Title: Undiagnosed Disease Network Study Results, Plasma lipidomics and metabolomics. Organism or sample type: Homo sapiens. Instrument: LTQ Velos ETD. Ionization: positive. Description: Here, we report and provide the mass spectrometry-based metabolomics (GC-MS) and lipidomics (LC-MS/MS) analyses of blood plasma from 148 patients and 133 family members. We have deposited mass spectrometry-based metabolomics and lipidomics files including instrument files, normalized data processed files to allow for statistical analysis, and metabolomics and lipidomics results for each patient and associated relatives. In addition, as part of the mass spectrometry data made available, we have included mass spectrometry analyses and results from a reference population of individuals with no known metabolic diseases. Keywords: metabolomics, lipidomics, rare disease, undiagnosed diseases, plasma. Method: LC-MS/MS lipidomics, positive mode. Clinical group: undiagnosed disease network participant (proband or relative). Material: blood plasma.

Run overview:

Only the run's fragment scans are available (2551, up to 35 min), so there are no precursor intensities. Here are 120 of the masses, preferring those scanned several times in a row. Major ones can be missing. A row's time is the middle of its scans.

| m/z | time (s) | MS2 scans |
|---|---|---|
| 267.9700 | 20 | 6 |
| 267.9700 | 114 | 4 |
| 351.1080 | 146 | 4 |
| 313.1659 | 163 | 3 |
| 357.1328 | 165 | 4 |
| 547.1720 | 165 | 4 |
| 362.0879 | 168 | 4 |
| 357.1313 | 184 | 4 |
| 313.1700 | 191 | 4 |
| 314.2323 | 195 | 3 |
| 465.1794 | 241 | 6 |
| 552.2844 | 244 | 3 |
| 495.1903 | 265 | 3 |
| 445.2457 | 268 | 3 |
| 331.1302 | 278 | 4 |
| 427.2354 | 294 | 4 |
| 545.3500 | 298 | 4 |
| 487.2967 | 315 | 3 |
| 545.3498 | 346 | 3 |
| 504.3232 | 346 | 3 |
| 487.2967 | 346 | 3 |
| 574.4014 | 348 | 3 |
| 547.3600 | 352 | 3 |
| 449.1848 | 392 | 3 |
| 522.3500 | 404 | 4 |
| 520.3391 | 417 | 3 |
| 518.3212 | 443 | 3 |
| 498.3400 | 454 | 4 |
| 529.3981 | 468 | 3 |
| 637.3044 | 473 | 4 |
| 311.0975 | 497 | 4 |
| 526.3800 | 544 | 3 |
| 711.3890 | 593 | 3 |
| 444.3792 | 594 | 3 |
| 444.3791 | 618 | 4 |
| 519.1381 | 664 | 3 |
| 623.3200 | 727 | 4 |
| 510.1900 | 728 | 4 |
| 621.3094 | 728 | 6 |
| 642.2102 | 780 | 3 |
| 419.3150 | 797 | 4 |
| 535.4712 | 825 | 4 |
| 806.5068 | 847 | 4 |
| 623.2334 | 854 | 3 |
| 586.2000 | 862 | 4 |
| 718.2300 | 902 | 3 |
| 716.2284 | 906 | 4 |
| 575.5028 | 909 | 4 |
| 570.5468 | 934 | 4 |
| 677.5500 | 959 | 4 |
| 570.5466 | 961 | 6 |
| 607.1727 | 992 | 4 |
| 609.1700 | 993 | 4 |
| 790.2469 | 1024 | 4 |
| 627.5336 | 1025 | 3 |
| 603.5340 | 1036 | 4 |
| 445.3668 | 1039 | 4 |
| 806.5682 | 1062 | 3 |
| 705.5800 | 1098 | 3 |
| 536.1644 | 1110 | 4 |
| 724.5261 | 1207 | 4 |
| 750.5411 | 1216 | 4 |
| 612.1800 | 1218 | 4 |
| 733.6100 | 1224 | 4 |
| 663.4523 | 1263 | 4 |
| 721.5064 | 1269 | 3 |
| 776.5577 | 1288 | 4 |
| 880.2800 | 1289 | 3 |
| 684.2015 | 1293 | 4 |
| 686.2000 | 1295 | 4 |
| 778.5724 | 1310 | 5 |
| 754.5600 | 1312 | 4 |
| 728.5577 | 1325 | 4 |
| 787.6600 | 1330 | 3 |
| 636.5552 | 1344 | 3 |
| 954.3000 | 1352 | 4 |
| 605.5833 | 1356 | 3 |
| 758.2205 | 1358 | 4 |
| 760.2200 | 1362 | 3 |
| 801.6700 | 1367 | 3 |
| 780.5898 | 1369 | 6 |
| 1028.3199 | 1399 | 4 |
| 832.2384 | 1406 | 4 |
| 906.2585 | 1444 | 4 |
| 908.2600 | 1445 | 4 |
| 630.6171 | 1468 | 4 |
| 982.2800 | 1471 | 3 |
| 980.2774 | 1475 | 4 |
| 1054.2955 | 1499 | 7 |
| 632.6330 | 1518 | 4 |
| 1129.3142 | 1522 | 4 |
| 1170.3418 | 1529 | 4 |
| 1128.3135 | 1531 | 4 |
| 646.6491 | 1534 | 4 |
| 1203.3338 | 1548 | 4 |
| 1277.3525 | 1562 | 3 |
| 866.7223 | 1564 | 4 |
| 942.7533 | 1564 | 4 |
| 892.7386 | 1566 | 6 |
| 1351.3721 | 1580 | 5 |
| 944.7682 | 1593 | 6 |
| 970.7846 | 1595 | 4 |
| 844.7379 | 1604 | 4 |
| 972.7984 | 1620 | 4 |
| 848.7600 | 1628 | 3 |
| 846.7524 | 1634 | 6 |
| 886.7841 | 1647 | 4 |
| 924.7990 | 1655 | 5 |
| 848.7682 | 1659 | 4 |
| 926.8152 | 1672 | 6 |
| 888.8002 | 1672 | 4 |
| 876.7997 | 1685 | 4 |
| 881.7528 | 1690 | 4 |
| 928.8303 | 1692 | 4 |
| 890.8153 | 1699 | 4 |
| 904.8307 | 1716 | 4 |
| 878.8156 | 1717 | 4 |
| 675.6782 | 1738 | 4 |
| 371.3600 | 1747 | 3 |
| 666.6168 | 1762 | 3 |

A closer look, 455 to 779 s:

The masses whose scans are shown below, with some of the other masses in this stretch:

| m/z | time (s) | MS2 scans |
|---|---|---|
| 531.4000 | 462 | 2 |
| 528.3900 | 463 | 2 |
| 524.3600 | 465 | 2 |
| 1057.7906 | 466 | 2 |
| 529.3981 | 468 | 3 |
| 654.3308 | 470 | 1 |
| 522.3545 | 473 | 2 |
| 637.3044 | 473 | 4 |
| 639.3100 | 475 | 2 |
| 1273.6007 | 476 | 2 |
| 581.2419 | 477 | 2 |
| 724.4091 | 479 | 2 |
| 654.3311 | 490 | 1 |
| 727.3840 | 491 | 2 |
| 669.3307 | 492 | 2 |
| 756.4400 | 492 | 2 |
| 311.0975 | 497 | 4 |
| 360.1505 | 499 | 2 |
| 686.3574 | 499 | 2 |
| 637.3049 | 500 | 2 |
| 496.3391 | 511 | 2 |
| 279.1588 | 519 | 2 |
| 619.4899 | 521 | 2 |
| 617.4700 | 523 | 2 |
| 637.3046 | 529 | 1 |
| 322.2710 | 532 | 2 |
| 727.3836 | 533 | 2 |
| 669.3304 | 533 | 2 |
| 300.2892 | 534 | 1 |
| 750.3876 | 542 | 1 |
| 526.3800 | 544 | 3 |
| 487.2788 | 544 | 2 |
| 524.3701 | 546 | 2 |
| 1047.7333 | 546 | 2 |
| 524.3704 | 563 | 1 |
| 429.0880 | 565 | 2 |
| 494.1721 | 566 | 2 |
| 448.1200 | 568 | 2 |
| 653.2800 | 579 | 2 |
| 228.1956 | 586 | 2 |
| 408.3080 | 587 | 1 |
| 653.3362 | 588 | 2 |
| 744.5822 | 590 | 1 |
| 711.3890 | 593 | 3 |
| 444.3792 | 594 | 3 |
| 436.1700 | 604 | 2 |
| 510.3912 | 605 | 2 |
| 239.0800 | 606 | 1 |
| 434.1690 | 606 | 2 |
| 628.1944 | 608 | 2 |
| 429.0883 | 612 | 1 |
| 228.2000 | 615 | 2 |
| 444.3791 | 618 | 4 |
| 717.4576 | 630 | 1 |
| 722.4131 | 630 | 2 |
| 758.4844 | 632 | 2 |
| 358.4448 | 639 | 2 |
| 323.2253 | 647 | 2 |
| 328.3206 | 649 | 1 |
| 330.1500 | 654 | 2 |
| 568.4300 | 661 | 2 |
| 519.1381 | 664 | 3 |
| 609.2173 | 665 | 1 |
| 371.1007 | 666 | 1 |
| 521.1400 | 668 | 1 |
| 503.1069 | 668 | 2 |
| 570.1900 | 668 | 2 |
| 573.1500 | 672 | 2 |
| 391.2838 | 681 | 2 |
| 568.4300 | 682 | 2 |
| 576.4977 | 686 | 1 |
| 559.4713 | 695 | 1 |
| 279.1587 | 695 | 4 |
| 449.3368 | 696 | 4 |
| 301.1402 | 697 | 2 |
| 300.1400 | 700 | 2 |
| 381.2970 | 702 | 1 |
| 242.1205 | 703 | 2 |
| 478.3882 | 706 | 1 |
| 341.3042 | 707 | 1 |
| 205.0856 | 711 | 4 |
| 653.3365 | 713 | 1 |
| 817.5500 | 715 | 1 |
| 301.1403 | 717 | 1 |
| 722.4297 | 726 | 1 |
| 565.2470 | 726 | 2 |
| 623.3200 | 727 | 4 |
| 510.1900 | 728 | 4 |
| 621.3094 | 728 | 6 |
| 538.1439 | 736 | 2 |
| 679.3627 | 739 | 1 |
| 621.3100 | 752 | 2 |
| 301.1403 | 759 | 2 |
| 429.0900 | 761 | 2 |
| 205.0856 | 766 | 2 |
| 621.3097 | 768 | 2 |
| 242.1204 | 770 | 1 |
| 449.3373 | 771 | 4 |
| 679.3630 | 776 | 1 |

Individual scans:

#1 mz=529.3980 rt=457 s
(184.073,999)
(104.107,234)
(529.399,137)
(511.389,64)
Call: Ranked ion formulas (unconfirmed): C32H53N2O4+, score 0.58; C25H58N2O7P+, score 0.38. Under C32H53N2O4+: fragments: 511.389 C32H51N2O3+, 104.107 C5H14NO+.

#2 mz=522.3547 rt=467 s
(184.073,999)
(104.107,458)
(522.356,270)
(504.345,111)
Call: Lipid: LPC 18:1 (C26H52NO7P, [M+H]+). Double-bond position and branching are not determined.
Fragment ions:
  522.356 C26H53NO7P+ precursor
  504.345 C26H51NO6P+ loss of H2O
  184.073 C5H15NO4P+
  104.107 C5H14NO+

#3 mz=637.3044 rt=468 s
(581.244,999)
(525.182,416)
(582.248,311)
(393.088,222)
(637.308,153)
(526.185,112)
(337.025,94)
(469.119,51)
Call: Tentative composition C33H51O8P2+.
Fragment ions:
  637.308 C33H51O8P2+ precursor
  581.244 C29H43O8P2+ loss of C4H8
  525.182 C25H35O8P2+
  469.119 C21H27O8P2+
  393.088 C15H23O8P2+
Ranked candidates for C33H50O8P2 [M+H]+:
  CC(C)(C)c1ccc(OP2(=O)OCC3(CO2)COP(=O)(Oc2ccc(C(C)(C)C)cc2C(C)(C)C)OC3)c(C(C)(C)C)c1: 0.47
  not listed: 0.53

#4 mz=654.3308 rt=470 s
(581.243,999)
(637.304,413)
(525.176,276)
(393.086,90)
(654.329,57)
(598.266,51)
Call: Tentative composition C33H54NO8P2+.
Fragment ions:
  654.329 C33H54NO8P2+ precursor
  637.304 C33H51O8P2+ loss of NH3
  581.243 C29H43O8P2+ loss of C4H11N
  393.086 C15H23O8P2+
Ranked candidates for C33H50O8P2 [M+NH4]+:
  CC(C)(C)c1ccc(OP2(=O)OCC3(CO2)COP(=O)(Oc2ccc(C(C)(C)C)cc2C(C)(C)C)OC3)c(C(C)(C)C)c1: 0.33
  not listed: 0.67

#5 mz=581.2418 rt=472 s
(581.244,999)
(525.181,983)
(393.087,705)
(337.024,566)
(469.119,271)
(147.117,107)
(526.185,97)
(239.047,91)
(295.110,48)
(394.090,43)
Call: Precursor loses C4H8 to 525.181. By mass alone: 147.117 C11H15+.

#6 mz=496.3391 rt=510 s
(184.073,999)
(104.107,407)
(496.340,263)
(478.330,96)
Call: Fragments are those of a lysophosphatidylcholine. Mass fits LPC 16:0, C24H50NO7P, as [M+H]+.
Fragment ions:
  496.340 C24H51NO7P+ precursor
  478.330 C24H49NO6P+ loss of H2O
  184.073 C5H15NO4P+
  104.107 C5H14NO+

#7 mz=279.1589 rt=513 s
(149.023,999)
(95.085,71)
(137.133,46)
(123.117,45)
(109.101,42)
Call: C16H22O4, [M+H]+: Dibutyl phthalate or an isomer (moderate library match). CCCCOC(=O)c1ccccc1C(=O)OCCCC. Compound class: Benzenoids > Benzene and substituted derivatives.
Fragment ions:
  149.023 C8H5O3+
  137.133 C10H17+
  123.117 C9H15+
  109.101 C8H13+
  95.085 C7H11+

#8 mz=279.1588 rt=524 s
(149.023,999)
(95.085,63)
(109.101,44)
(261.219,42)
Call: Formula C16H22O4, ion [M+H]+. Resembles Dibutyl phthalate (C(CC)COC(=O)c1ccccc1C(=O)OCCCC) but not peak for peak; possibly an isomer. Class: Benzene and substituted derivatives.
Fragment ions:
  149.023 C8H5O3+
  109.101 C8H13+
  95.085 C7H11+

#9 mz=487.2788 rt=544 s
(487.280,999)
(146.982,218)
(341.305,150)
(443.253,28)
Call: Ion C23H45NaO7P+, likely [M+Na]+ of C23H45O7P; structure open. Class: Glycerophospholipids.
Fragment ions:
  487.280 C23H45NaO7P+ precursor
  443.253 C21H41NaO6P+ loss of C2H4O
  341.305 C21H41O3+
  146.982 C2H5NaO4P+
Ranked candidates for C23H45O7P [M+Na]+:
  CCCCCCCCCCCCCCCCCC(=O)OCC(O)COP1(=O)OCCO1 (in silico): 0.19
  not listed: 0.81

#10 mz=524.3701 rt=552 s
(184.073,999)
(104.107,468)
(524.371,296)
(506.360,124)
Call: lysophosphatidylcholine; LPC 18:0; C26H54NO7P; [M+H]+.
Fragment ions:
  524.371 C26H55NO7P+ precursor
  506.360 C26H53NO6P+ loss of H2O
  184.073 C5H15NO4P+
  104.107 C5H14NO+

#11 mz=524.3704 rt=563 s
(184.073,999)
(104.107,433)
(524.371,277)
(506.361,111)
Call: Level 3: LPC 18:0 | C26H54NO7P | [M+H]+.
Fragment ions:
  524.371 C26H55NO7P+ precursor
  506.361 C26H53NO6P+ loss of H2O
  184.073 C5H15NO4P+
  104.107 C5H14NO+

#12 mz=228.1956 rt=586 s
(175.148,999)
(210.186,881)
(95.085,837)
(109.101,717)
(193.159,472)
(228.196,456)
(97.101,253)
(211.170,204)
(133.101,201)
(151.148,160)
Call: Composition C13H26NO2+; not identified further. Class: Fatty Acyls.
Fragment ions:
  228.196 C13H26NO2+ precursor
  211.170 C13H23O2+ loss of NH3
  210.186 C13H24NO+ loss of H2O
  193.159 C13H21O+ loss of H2O + NH3
  175.148 C13H19+ loss of 2 H2O + NH3
  151.148 C11H19+ loss of C2H7NO2
  133.101 C10H13+
  109.101 C8H13+
  97.101 C7H13+
  95.085 C7H11+

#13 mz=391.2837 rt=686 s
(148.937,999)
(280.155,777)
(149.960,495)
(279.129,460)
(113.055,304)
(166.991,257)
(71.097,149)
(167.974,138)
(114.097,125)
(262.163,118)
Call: Tentative composition C24H39O4+. A better scan would help confirm this. Much of the strong signal is not assigned to this ion.

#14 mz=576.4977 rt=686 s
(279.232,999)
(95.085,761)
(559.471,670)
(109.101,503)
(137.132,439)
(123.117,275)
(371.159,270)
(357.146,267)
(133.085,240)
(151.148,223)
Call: Tentative composition C36H66NO4+.
Fragment ions:
  559.471 C36H63O4+ loss of NH3
  279.232 C18H31O2+
  151.148 C11H19+
  137.132 C10H17+
  123.117 C9H15+
  109.101 C8H13+
  95.085 C7H11+

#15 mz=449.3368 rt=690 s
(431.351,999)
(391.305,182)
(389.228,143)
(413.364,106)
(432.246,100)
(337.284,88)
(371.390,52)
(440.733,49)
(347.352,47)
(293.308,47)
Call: Tentative composition C26H45N2O4+. A better scan would help confirm this. Much of the strong signal is not assigned to this ion.

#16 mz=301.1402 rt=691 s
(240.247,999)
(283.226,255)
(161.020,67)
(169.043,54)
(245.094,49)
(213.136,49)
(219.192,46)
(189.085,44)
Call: Composition C16H22NaO4+; not identified further. This ion alone may not settle the call.

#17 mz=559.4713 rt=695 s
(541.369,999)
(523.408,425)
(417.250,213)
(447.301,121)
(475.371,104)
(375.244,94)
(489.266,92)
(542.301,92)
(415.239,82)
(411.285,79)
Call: Tentative composition C36H63O4+. A better scan would help confirm this. Much of the strong signal is not assigned to this ion.

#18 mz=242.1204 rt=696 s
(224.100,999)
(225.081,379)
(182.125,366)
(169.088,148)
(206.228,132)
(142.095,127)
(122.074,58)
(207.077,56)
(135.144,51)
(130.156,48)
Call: Tentative composition C12H20NO2S+. A better scan would help confirm this. Much of the strong signal is not assigned to this ion.

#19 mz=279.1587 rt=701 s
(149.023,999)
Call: Ion C16H23O4+, likely [M+H]+ of C16H22O4; structure open. Class: Benzene and substituted derivatives.
Fragment ions:
  149.023 C8H5O3+

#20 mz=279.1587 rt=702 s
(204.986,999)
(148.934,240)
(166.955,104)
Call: Tentative composition C16H23O4+. Much of the strong signal is not assigned to this ion.

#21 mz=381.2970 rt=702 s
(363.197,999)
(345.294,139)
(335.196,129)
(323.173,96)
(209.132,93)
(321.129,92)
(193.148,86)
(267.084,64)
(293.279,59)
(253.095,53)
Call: Tentative composition C21H42NaO4+. This ion alone may not settle the call. Much of the strong signal is not assigned to this ion.

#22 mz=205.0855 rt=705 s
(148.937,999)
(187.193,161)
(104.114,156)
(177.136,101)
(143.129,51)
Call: Tentative composition C12H13O3+. A better scan would help confirm this. Much of the strong signal is not assigned to this ion.

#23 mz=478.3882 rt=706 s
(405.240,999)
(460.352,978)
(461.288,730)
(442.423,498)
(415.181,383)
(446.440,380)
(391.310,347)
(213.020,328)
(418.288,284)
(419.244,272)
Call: Tentative composition C29H52NO4+. Much of the strong signal is not assigned to this ion.

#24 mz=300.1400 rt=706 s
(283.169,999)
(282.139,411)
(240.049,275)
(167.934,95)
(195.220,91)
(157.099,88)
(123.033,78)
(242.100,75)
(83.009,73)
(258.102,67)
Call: Tentative composition C10H18N7O4+. A better scan would help confirm this.

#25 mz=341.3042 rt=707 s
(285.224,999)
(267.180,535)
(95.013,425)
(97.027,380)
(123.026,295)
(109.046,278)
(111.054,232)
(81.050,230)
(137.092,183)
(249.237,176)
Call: Composition C21H41O3+; not identified further. A better scan would help confirm this. Much of the strong signal is not assigned to this ion.

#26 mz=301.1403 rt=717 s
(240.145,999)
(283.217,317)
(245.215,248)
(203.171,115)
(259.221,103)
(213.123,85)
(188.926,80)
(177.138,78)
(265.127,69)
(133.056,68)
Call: Composition C16H22NaO4+; not identified further. A better scan would help confirm this.

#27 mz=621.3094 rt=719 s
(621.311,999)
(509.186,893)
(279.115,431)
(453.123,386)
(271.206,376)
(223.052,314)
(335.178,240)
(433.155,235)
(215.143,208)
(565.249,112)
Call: Ion C33H51O7P2+, likely [M+H]+ of C33H50O7P2; structure open. Class: Benzene and substituted derivatives.
Fragment ions:
  621.311 C33H51O7P2+ precursor
  565.249 C29H43O7P2+ loss of C4H8
  509.186 C25H35O7P2+
  453.123 C21H27O7P2+
  433.155 C19H31O7P2+
  335.178 C19H28O3P+
  279.115 C15H20O3P+
  271.206 C19H27O+
  223.052 C11H12O3P+
  215.143 C15H19O+

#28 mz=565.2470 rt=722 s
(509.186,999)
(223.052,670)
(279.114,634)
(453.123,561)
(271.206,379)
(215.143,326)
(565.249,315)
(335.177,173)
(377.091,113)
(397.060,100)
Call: Tentative composition C29H43O7P2+.
Fragment ions:
  565.249 C29H43O7P2+ precursor
  509.186 C25H35O7P2+ loss of C4H8
  453.123 C21H27O7P2+
  397.060 C17H19O7P2+
  377.091 C15H23O7P2+
  335.177 C19H28O3P+
  279.114 C15H20O3P+
  271.206 C19H27O+
  223.052 C11H12O3P+
  215.143 C15H19O+

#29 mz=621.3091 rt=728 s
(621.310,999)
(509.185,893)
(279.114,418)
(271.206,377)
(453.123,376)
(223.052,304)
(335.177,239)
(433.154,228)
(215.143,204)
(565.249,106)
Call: Ion C33H51O7P2+, likely [M+H]+ of C33H50O7P2; structure open. Class: Benzene and substituted derivatives.
Fragment ions:
  621.310 C33H51O7P2+ precursor
  565.249 C29H43O7P2+ loss of C4H8
  509.185 C25H35O7P2+
  453.123 C21H27O7P2+
  433.154 C19H31O7P2+
  335.177 C19H28O3P+
  279.114 C15H20O3P+
  271.206 C19H27O+
  223.052 C11H12O3P+
  215.143 C15H19O+

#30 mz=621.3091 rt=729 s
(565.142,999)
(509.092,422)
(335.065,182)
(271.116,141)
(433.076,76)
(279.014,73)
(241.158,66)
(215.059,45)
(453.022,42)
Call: Composition C33H51O7P2+; not identified further. A better scan would help confirm this. Much of the strong signal is not assigned to this ion.

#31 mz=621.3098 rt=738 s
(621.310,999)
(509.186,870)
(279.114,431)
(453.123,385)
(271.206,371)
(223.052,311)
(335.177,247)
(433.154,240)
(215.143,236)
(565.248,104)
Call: Ion C33H51O7P2+, likely [M+H]+ of C33H50O7P2; structure open. Class: Benzene and substituted derivatives.
Fragment ions:
  621.310 C33H51O7P2+ precursor
  565.248 C29H43O7P2+ loss of C4H8
  509.186 C25H35O7P2+
  453.123 C21H27O7P2+
  433.154 C19H31O7P2+
  335.177 C19H28O3P+
  279.114 C15H20O3P+
  271.206 C19H27O+
  223.052 C11H12O3P+
  215.143 C15H19O+

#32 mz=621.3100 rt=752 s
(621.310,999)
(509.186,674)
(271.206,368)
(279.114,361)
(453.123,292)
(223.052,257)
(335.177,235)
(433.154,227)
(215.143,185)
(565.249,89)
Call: Ion C33H51O7P2+, likely [M+H]+ of C33H50O7P2; structure open. Class: Benzene and substituted derivatives.
Fragment ions:
  621.310 C33H51O7P2+ precursor
  565.249 C29H43O7P2+ loss of C4H8
  509.186 C25H35O7P2+
  453.123 C21H27O7P2+
  433.154 C19H31O7P2+
  335.177 C19H28O3P+
  279.114 C15H20O3P+
  271.206 C19H27O+
  223.052 C11H12O3P+
  215.143 C15H19O+

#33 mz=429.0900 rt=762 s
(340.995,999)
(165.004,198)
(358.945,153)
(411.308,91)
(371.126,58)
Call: Reads as siloxane background ion. A better scan would help confirm this.

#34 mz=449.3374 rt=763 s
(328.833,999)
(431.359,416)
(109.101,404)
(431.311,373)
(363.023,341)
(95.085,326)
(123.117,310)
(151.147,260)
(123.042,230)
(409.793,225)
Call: Tentative composition C26H45N2O4+. A better scan would help confirm this.

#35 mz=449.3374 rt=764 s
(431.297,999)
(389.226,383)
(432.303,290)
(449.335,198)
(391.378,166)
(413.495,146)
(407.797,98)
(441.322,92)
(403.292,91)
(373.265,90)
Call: Tentative composition C26H45N2O4+. A better scan would help confirm this. Much of the strong signal is not assigned to this ion.

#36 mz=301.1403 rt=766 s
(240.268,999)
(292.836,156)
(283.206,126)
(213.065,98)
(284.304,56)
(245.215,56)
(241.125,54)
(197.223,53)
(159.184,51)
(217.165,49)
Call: Tentative composition C16H22NaO4+. A better scan would help confirm this. Much of the strong signal is not assigned to this ion.

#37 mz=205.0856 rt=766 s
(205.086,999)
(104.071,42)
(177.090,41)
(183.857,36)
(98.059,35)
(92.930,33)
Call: Tentative composition C12H13O3+.

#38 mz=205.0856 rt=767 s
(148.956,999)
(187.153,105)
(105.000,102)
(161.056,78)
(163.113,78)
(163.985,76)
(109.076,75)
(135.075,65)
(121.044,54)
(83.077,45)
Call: Tentative composition C12H13O3+. A better scan would help confirm this. Much of the strong signal is not assigned to this ion.

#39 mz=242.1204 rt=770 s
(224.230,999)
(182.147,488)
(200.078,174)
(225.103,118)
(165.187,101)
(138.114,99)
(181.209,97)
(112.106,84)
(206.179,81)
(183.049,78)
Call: Tentative composition C12H20NO2S+. A better scan would help confirm this. Much of the strong signal is not assigned to this ion.

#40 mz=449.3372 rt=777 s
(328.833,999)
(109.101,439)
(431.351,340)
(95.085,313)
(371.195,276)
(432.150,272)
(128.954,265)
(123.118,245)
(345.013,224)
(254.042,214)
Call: Tentative composition C26H45N2O4+. A better scan would help confirm this.

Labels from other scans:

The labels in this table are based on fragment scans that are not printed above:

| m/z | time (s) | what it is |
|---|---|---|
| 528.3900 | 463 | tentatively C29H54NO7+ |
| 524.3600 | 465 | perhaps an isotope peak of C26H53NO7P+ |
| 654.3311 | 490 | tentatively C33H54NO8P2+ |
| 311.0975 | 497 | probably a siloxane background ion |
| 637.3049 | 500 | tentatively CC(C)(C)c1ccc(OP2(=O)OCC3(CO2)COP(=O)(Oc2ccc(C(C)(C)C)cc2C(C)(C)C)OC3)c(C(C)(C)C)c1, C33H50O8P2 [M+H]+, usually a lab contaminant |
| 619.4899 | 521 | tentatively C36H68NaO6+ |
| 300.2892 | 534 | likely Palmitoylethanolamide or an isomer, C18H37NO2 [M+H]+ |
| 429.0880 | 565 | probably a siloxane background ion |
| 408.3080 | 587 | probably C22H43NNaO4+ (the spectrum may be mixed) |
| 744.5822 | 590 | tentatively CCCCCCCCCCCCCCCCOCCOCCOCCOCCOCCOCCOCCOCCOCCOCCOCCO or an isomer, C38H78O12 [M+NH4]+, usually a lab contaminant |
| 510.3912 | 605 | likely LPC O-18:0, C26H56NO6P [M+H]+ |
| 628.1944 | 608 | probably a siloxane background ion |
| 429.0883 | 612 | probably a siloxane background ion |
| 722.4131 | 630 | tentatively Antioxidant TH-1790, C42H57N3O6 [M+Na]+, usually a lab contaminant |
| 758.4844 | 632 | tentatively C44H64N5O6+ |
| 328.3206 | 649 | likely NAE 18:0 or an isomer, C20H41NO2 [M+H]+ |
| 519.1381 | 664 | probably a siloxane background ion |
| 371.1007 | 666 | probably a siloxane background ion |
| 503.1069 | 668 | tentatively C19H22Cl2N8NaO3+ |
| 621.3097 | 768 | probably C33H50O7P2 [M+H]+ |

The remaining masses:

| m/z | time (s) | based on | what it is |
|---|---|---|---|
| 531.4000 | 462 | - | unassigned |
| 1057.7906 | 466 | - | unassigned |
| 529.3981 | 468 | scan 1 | unassigned |
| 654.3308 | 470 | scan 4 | tentatively C33H54NO8P2+ |
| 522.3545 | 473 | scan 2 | LPC 18:1, C26H52NO7P [M+H]+ |
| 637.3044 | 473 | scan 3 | tentatively C33H51O8P2+ |
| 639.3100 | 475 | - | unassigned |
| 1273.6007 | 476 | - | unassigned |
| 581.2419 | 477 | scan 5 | unassigned |
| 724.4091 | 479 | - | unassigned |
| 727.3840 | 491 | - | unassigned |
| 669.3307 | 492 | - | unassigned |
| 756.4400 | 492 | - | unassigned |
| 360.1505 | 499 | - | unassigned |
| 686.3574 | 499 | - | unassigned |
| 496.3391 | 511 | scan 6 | LPC 16:0, C24H50NO7P [M+H]+ |
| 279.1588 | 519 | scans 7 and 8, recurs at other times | tentatively Dibutyl phthalate or an isomer, C16H22O4 [M+H]+, usually a lab contaminant (perhaps background, or a peak's tail) |
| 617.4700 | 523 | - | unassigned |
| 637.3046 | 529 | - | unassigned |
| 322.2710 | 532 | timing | probably [M+Na]+ of the molecule that gives 300.2892 (likely Palmitoylethanolamide or an isomer) |
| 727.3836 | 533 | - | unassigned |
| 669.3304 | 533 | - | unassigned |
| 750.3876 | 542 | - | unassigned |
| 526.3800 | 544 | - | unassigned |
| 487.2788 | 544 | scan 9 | probably C23H45O7P [M+Na]+ |
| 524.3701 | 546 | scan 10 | LPC 18:0, C26H54NO7P [M+H]+ |
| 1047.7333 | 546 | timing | probably [2M+H]+ of the molecule that gives 524.3701 (LPC 18:0) |
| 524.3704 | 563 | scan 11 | LPC 18:0, C26H54NO7P [M+H]+ |
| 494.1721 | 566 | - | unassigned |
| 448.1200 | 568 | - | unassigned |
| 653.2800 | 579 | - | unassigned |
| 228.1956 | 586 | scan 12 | C13H26NO2+ |
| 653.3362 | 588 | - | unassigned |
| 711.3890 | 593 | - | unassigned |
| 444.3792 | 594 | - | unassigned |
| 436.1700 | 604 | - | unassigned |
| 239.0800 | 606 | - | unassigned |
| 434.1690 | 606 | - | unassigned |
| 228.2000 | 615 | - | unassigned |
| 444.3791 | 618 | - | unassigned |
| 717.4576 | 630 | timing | probably [M+NH4]+ of the molecule that gives 722.4131 (tentatively Antioxidant TH-1790), usually a lab contaminant |
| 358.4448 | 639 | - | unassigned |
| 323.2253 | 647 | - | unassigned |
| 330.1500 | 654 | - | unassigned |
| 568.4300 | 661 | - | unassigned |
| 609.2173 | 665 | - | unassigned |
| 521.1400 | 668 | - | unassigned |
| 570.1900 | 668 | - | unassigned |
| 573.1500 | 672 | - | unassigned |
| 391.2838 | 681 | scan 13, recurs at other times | tentatively C24H39O4+ (the spectrum may be mixed) (perhaps background, or a peak's tail) |
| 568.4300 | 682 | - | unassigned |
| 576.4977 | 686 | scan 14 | tentatively C36H66NO4+ |
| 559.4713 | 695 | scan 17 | tentatively C36H63O4+ (the spectrum may be mixed) |
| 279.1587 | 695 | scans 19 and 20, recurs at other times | probably C16H22O4 [M+H]+ (perhaps background, or a peak's tail) |
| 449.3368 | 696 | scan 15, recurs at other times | tentatively C26H45N2O4+ (the spectrum may be mixed) (perhaps background, or a peak's tail) |
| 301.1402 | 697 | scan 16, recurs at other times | probably C16H22NaO4+ (perhaps background, or a peak's tail) |
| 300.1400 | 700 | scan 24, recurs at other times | tentatively C10H18N7O4+ (perhaps background, or a peak's tail) |
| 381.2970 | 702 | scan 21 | tentatively C21H42NaO4+ (the spectrum may be mixed) |
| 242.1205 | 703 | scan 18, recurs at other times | tentatively C12H20NO2S+ (the spectrum may be mixed) (perhaps background, or a peak's tail) |
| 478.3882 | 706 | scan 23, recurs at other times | tentatively C29H52NO4+ (the spectrum may be mixed) (perhaps background, or a peak's tail) |
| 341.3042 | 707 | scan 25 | probably C21H41O3+ (the spectrum may be mixed) |
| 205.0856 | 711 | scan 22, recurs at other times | tentatively C12H13O3+ (the spectrum may be mixed) (perhaps background, or a peak's tail) |
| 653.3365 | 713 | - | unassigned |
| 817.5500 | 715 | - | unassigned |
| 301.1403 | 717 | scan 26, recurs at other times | probably C16H22NaO4+ (perhaps background, or a peak's tail) |
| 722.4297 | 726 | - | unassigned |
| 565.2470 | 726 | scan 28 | tentatively C29H43O7P2+ |
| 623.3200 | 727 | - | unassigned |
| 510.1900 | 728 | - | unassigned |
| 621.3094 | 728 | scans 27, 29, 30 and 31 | probably C33H50O7P2 [M+H]+ |
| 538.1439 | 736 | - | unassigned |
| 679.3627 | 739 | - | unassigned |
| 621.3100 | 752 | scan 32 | probably C33H50O7P2 [M+H]+ |
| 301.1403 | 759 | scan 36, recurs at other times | tentatively C16H22NaO4+ (the spectrum may be mixed) (perhaps background, or a peak's tail) |
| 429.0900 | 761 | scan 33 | probably a siloxane background ion |
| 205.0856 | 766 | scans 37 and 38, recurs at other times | tentatively C12H13O3+ (perhaps background, or a peak's tail) |
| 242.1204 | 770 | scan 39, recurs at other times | tentatively C12H20NO2S+ (the spectrum may be mixed) (perhaps background, or a peak's tail) |
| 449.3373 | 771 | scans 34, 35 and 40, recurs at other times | tentatively C26H45N2O4+ (perhaps background, or a peak's tail) |
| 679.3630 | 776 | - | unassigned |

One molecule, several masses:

- At 534 s, 2 masses probably come from one molecule, likely Palmitoylethanolamide or an isomer (C18H37NO2): 300.2892 [M+H]+ and 322.2710 [M+Na]+.
- At 546 s, 2 masses probably come from one molecule, LPC 18:0 (C26H54NO7P): 524.3701 [M+H]+ and 1047.7333 [2M+H]+.
- At 630 s, 2 masses probably come from one molecule, tentatively Antioxidant TH-1790 (C42H57N3O6), usually a lab contaminant: 722.4131 [M+Na]+ and 717.4576 [M+NH4]+.